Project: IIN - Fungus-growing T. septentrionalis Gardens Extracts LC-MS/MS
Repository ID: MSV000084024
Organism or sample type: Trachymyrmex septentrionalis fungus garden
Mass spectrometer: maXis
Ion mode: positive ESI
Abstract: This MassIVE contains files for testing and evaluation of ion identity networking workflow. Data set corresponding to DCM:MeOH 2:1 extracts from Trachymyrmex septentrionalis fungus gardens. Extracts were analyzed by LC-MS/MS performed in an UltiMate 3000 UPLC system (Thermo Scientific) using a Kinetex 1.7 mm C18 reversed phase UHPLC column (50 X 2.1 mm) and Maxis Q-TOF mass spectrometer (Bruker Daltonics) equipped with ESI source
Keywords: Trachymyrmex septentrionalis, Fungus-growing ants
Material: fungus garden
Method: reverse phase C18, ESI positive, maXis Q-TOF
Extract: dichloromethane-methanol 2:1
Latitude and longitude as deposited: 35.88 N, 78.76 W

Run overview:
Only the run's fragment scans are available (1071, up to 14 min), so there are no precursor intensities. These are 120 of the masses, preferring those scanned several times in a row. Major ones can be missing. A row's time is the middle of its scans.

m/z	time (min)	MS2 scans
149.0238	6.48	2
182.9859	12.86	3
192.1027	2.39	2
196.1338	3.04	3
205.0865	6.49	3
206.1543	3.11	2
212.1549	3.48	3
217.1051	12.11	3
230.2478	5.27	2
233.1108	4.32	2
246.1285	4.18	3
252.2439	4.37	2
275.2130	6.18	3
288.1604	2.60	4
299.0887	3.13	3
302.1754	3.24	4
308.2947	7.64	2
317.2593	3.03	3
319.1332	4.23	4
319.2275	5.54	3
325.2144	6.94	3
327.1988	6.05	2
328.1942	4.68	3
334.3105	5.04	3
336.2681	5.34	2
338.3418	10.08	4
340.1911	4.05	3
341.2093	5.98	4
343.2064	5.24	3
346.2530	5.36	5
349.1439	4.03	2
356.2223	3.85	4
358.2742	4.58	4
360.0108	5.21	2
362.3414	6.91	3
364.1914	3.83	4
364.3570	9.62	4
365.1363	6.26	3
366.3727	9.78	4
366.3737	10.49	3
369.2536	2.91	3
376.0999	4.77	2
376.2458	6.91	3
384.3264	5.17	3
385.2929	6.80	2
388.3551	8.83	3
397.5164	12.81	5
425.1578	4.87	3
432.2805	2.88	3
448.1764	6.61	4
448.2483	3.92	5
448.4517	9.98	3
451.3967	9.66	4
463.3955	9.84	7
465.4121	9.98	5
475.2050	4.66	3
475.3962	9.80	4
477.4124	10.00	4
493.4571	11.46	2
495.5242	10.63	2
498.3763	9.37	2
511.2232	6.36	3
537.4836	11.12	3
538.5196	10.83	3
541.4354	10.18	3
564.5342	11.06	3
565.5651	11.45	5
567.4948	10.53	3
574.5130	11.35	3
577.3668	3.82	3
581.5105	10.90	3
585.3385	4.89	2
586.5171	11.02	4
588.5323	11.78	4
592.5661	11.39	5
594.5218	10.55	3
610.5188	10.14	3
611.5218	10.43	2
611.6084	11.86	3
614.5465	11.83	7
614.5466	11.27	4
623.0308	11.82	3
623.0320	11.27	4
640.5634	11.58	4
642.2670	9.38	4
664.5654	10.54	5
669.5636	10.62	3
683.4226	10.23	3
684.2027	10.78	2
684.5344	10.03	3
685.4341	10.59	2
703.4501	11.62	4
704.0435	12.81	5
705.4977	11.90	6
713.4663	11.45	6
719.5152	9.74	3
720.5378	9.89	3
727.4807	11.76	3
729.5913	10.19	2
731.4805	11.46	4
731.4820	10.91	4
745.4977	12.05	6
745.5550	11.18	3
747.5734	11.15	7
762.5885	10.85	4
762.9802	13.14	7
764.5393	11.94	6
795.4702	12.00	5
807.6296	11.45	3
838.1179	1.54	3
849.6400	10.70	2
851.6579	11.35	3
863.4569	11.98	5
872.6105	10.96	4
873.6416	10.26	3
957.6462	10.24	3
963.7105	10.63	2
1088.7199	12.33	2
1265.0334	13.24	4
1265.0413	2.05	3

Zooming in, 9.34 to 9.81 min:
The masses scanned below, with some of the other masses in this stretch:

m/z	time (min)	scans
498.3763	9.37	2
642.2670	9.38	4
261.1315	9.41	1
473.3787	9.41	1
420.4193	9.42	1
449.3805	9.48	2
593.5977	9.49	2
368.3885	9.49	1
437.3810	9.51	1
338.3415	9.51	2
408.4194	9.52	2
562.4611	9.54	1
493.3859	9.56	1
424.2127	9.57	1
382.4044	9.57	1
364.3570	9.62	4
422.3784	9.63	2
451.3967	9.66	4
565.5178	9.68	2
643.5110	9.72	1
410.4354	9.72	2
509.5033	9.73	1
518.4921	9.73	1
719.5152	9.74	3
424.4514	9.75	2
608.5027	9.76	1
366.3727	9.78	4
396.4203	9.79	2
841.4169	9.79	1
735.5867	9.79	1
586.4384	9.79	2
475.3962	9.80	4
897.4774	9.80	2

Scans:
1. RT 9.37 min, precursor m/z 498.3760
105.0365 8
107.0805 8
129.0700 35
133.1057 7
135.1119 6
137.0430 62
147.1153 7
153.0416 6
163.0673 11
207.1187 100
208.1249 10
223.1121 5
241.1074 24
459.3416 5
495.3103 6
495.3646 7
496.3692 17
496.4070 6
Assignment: Small ions: 135.1119 C5H15N2O2+, 129.0700 C10H9+, 107.0805 C3H11N2O2+. Formula: undetermined. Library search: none.

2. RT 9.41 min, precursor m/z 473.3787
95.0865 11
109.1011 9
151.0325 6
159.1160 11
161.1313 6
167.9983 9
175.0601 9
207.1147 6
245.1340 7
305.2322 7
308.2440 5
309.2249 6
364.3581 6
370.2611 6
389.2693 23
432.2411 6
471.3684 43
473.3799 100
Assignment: Small ions: 109.1011 C8H13+, 95.0865 C7H11+. Formula: undetermined. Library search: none.

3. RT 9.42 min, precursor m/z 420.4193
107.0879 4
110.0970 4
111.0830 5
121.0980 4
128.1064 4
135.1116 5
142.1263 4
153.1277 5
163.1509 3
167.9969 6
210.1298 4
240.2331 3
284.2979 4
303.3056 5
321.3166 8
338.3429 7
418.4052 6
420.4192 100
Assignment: Small ions: 135.1116 C5H15N2O2+, 110.0970 C7H12N+. Formula candidates: C28H54NO+ 0.40. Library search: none.

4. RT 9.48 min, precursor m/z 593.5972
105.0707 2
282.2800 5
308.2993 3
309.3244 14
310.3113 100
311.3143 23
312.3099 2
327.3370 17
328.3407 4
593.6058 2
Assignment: Likely CCCCCCCCCCCCCCCCCC(=O)NCCNC(=O)CCCCCCCCCCCCCCCCC or a close isomer (C38H76N2O2, [M+H]+). Class: Fatty Acyls.
Assigned peaks:
m/z 282.2800 C18H36NO+
m/z 309.3244 C20H41N2+
m/z 310.3113 C20H40NO+
m/z 327.3370 C20H43N2O+

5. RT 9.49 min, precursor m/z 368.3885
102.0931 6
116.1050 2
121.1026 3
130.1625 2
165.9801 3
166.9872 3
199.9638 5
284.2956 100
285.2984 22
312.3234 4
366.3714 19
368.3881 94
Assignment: C24H50NO+; most likely C24H49NO as [M+H]+. No structure assigned. This scan alone may not settle the call.
Candidates for C24H49NO [M+H]+, with the chance of each:
36% N-hexyloctadecanamide, CCCCCCCCCCCCCCCCCC(=O)NCCCCCC
5% N-dodecyldodecanamide, CCCCCCCCCCCCNC(=O)CCCCCCCCCCC
3% N-(3,3-dimethylbutyl)octadecanamide, CCCCCCCCCCCCCCCCCC(=O)NCCC(C)(C)C
56% not listed
Assigned peaks:
m/z 284.2956 C18H38NO+ loss of C6H12
m/z 368.3881 precursor

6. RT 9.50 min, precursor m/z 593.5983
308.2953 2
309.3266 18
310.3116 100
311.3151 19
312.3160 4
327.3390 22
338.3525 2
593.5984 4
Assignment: Likely CCCCCCCCCCCCCCCCCC(=O)NCCNC(=O)CCCCCCCCCCCCCCCCC or a close isomer (C38H76N2O2, [M+H]+). Class: Fatty Acyls.
Assigned peaks:
m/z 309.3266 C20H41N2+
m/z 310.3116 C20H40NO+
m/z 327.3390 C20H43N2O+
m/z 593.5984 precursor

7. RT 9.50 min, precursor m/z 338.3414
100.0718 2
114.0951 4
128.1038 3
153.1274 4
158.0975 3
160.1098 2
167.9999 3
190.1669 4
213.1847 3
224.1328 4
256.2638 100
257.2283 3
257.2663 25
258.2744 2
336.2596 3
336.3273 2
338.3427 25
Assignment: [M+H]+ of C22H43NO; a weak lead is N-cyclohexylhexadecanamide, CCCCCCCCCCCCCCCC(=O)NC1CCCCC1 or something close to it. This scan alone may not settle the call.
Assigned peaks:
m/z 153.1274 C10H17O+
m/z 256.2638 C16H34NO+ loss of C6H10
m/z 338.3427 precursor

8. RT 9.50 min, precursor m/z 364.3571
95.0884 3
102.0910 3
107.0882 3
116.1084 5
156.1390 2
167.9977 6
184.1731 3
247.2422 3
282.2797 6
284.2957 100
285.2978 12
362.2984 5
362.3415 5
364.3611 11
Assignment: Formula candidates: C24H46NO+ 0.64. Top candidate: [M+H]+ of C24H45NO. If C24H46NO+: assigned ions: 284.2957 C18H38NO+, 282.2797 C18H36NO+. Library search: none.

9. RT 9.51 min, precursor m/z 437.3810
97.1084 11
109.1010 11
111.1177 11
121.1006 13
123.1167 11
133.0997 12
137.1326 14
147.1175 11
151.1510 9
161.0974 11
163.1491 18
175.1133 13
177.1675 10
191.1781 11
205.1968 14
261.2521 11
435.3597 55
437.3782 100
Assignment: Small ions: 163.1491 C12H19+, 147.1175 C11H15+, 137.1326 C10H17+, 123.1167 C9H15+, 111.1177 C8H15+, 109.1010 C8H13+. Formula candidates: C31H49O+ 0.17. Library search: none.

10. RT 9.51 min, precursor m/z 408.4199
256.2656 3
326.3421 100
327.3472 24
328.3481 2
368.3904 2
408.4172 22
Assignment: C27H54NO+; most likely C27H53NO as [M+H]+. No structure assigned.
Assigned peaks:
m/z 326.3421 C21H44NO+ loss of C6H10
m/z 408.4172 precursor

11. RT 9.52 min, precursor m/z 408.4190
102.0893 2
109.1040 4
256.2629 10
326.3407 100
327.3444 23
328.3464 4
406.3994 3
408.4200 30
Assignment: C27H54NO+; most likely C27H53NO as [M+H]+. No structure assigned.
Assigned peaks:
m/z 256.2629 C16H34NO+
m/z 326.3407 C21H44NO+ loss of C6H10
m/z 408.4200 precursor

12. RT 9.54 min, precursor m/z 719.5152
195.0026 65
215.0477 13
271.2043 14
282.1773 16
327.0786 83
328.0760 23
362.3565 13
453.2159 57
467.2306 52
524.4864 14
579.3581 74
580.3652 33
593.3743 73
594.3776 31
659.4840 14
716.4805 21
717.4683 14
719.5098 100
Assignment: Formula: undetermined. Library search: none.

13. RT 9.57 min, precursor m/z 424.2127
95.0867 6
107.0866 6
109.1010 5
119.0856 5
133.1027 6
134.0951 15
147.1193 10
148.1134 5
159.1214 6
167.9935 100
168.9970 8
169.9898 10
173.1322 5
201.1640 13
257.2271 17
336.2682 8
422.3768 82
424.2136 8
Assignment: Small ions: 119.0856 C9H11+, 109.1010 C8H13+, 107.0866 C8H11+, 95.0867 C7H11+. Formula: undetermined. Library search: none.

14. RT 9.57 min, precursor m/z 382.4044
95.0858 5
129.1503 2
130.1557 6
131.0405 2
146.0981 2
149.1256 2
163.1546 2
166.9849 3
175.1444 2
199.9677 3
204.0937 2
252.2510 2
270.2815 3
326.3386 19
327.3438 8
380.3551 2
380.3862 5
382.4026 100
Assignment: Best ion formula, uncertain: C25H52NO+.

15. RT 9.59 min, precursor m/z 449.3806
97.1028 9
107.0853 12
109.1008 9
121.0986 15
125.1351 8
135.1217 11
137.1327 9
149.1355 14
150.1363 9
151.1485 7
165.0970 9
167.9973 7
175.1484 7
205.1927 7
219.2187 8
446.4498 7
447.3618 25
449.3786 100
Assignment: Small ions: 151.1485 C11H19+, 137.1327 C10H17+, 107.0853 C8H11+. Formula: undetermined. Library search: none.

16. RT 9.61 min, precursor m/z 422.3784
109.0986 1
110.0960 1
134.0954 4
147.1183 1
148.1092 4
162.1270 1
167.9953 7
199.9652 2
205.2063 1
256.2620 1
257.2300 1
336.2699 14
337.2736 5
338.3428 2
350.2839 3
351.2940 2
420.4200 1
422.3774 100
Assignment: Best ion formula, uncertain: C30H48N+.
Assigned peaks:
m/z 110.0960 C7H12N+
m/z 134.0954 C9H12N+
m/z 162.1270 C11H16N+
m/z 336.2699 C24H34N+ loss of C6H14
m/z 350.2839 C25H36N+ loss of C5H12
m/z 422.3774 precursor

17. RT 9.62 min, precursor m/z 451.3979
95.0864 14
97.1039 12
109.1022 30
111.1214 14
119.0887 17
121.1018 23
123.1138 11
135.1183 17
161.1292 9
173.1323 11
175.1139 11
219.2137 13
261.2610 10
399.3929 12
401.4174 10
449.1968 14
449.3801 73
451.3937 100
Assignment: Small ions: 173.1323 C13H17+, 121.1018 C9H13+, 109.1022 C8H13+, 95.0864 C7H11+. Formula: undetermined. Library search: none.

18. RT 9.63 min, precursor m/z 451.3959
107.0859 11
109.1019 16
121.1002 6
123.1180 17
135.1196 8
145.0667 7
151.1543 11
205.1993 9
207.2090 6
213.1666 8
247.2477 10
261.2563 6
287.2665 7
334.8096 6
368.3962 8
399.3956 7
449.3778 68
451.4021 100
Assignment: Small ions: 123.1180 C9H15+, 109.1019 C8H13+, 107.0859 C8H11+. Formula candidates: C32H51O+ 0.26. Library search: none.

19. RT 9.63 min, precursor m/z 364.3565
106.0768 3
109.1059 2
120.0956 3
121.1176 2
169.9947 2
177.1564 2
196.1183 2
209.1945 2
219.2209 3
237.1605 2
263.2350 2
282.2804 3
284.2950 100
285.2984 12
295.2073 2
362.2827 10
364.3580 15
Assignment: Formula candidates: C24H46NO+ 0.56. Top candidate: [M+H]+ of C24H45NO. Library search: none.

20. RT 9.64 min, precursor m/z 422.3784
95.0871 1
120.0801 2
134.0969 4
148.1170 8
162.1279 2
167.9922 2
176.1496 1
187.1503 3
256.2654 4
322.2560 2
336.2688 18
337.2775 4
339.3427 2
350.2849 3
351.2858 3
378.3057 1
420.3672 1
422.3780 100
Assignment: Best ion formula, uncertain: C30H48N+.
Candidates for C30H47N [M+H]+, with the chance of each:
13% N-ethyl-4-octyl-N-(4-octylphenyl)aniline, CCCCCCCCc1ccc(N(CC)c2ccc(CCCCCCCC)cc2)cc1
87% not listed
Assigned peaks:
m/z 120.0801 C8H10N+
m/z 134.0969 C9H12N+
m/z 162.1279 C11H16N+
m/z 336.2688 C24H34N+ loss of C6H14
m/z 350.2849 C25H36N+ loss of C5H12
m/z 422.3780 precursor

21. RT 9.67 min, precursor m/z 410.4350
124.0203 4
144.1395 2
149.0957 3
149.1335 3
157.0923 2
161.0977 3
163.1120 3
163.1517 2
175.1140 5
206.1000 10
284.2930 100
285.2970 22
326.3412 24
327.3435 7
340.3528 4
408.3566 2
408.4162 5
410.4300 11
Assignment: C27H56NO+; most likely C27H55NO as [M+H]+. No structure assigned. Class: Fatty Acyls.
Candidates for C27H55NO [M+H]+, with the chance of each:
13% N-nonyloctadecanamide, CCCCCCCCCCCCCCCCCC(=O)NCCCCCCCCC
4% N-(7-methyloctyl)octadecanamide, CCCCCCCCCCCCCCCCCC(=O)NCCCCCCC(C)C
83% not listed
Assigned peaks:
m/z 284.2930 C18H38NO+
m/z 326.3412 C21H44NO+ loss of C6H12

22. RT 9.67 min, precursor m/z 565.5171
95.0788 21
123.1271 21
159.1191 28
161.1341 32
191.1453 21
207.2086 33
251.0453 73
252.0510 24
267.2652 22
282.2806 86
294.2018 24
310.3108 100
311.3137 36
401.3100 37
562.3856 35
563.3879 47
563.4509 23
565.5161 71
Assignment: Best ion formula, uncertain: C36H69O4+. The call may need more than this one scan. Much of the strong signal is not assigned to this ion.

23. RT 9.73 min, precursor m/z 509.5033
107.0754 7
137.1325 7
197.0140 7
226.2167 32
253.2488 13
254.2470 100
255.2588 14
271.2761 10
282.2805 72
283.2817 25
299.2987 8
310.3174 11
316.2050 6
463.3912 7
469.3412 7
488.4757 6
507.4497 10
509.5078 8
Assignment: C32H65N2O2+; most likely C32H64N2O2 as [M+H]+. No structure assigned. This scan alone may not settle the call.
Candidates for C32H64N2O2 [M+H]+, with the chance of each:
45% N-[2-(tetradecanoylamino)ethyl]hexadecanamide, CCCCCCCCCCCCCCCC(=O)NCCNC(=O)CCCCCCCCCCCCC
55% not listed
Assigned peaks:
m/z 137.1325 C10H17+
m/z 226.2167 C14H28NO+
m/z 254.2470 C16H32NO+
m/z 271.2761 C16H35N2O+
m/z 282.2805 C18H36NO+
m/z 509.5078 precursor

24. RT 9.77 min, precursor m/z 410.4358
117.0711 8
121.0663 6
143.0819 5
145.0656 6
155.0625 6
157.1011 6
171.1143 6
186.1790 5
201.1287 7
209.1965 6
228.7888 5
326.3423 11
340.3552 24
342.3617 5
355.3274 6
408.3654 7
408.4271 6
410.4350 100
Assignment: Ion formula C27H56NO+; adduct and structure open. This scan alone may not settle the call.

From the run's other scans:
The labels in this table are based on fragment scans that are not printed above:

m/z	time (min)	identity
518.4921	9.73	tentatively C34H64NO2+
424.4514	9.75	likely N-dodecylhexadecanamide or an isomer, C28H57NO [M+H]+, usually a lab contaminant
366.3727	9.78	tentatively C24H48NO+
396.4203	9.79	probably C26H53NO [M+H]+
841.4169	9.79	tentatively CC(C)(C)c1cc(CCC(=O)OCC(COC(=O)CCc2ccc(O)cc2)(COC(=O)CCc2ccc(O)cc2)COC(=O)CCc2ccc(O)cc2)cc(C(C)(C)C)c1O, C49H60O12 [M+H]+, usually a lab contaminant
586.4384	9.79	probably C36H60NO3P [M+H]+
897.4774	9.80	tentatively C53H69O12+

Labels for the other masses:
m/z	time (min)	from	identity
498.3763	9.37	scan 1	unknown
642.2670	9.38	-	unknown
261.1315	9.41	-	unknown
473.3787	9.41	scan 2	unknown
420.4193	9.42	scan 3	unknown
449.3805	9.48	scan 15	unknown
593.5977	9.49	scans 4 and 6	likely CCCCCCCCCCCCCCCCCC(=O)NCCNC(=O)CCCCCCCCCCCCCCCCC or an isomer, C38H76N2O2 [M+H]+, usually a lab contaminant
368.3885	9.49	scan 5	probably C24H49NO [M+H]+
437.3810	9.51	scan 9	unknown
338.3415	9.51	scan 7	tentatively N-cyclohexylhexadecanamide or an isomer, C22H43NO [M+H]+, usually a lab contaminant
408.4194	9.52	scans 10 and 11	probably C27H53NO [M+H]+
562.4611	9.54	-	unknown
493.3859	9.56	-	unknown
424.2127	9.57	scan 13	unknown
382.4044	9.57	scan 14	tentatively C25H52NO+
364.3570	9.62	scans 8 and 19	unknown
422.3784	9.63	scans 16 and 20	tentatively C30H48N+
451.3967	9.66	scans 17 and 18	unknown
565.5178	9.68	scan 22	tentatively C36H69O4+ (the spectrum may be mixed)
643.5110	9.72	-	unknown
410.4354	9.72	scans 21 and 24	probably C27H55NO [M+H]+
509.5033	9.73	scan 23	probably C32H64N2O2 [M+H]+
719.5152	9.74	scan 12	unknown
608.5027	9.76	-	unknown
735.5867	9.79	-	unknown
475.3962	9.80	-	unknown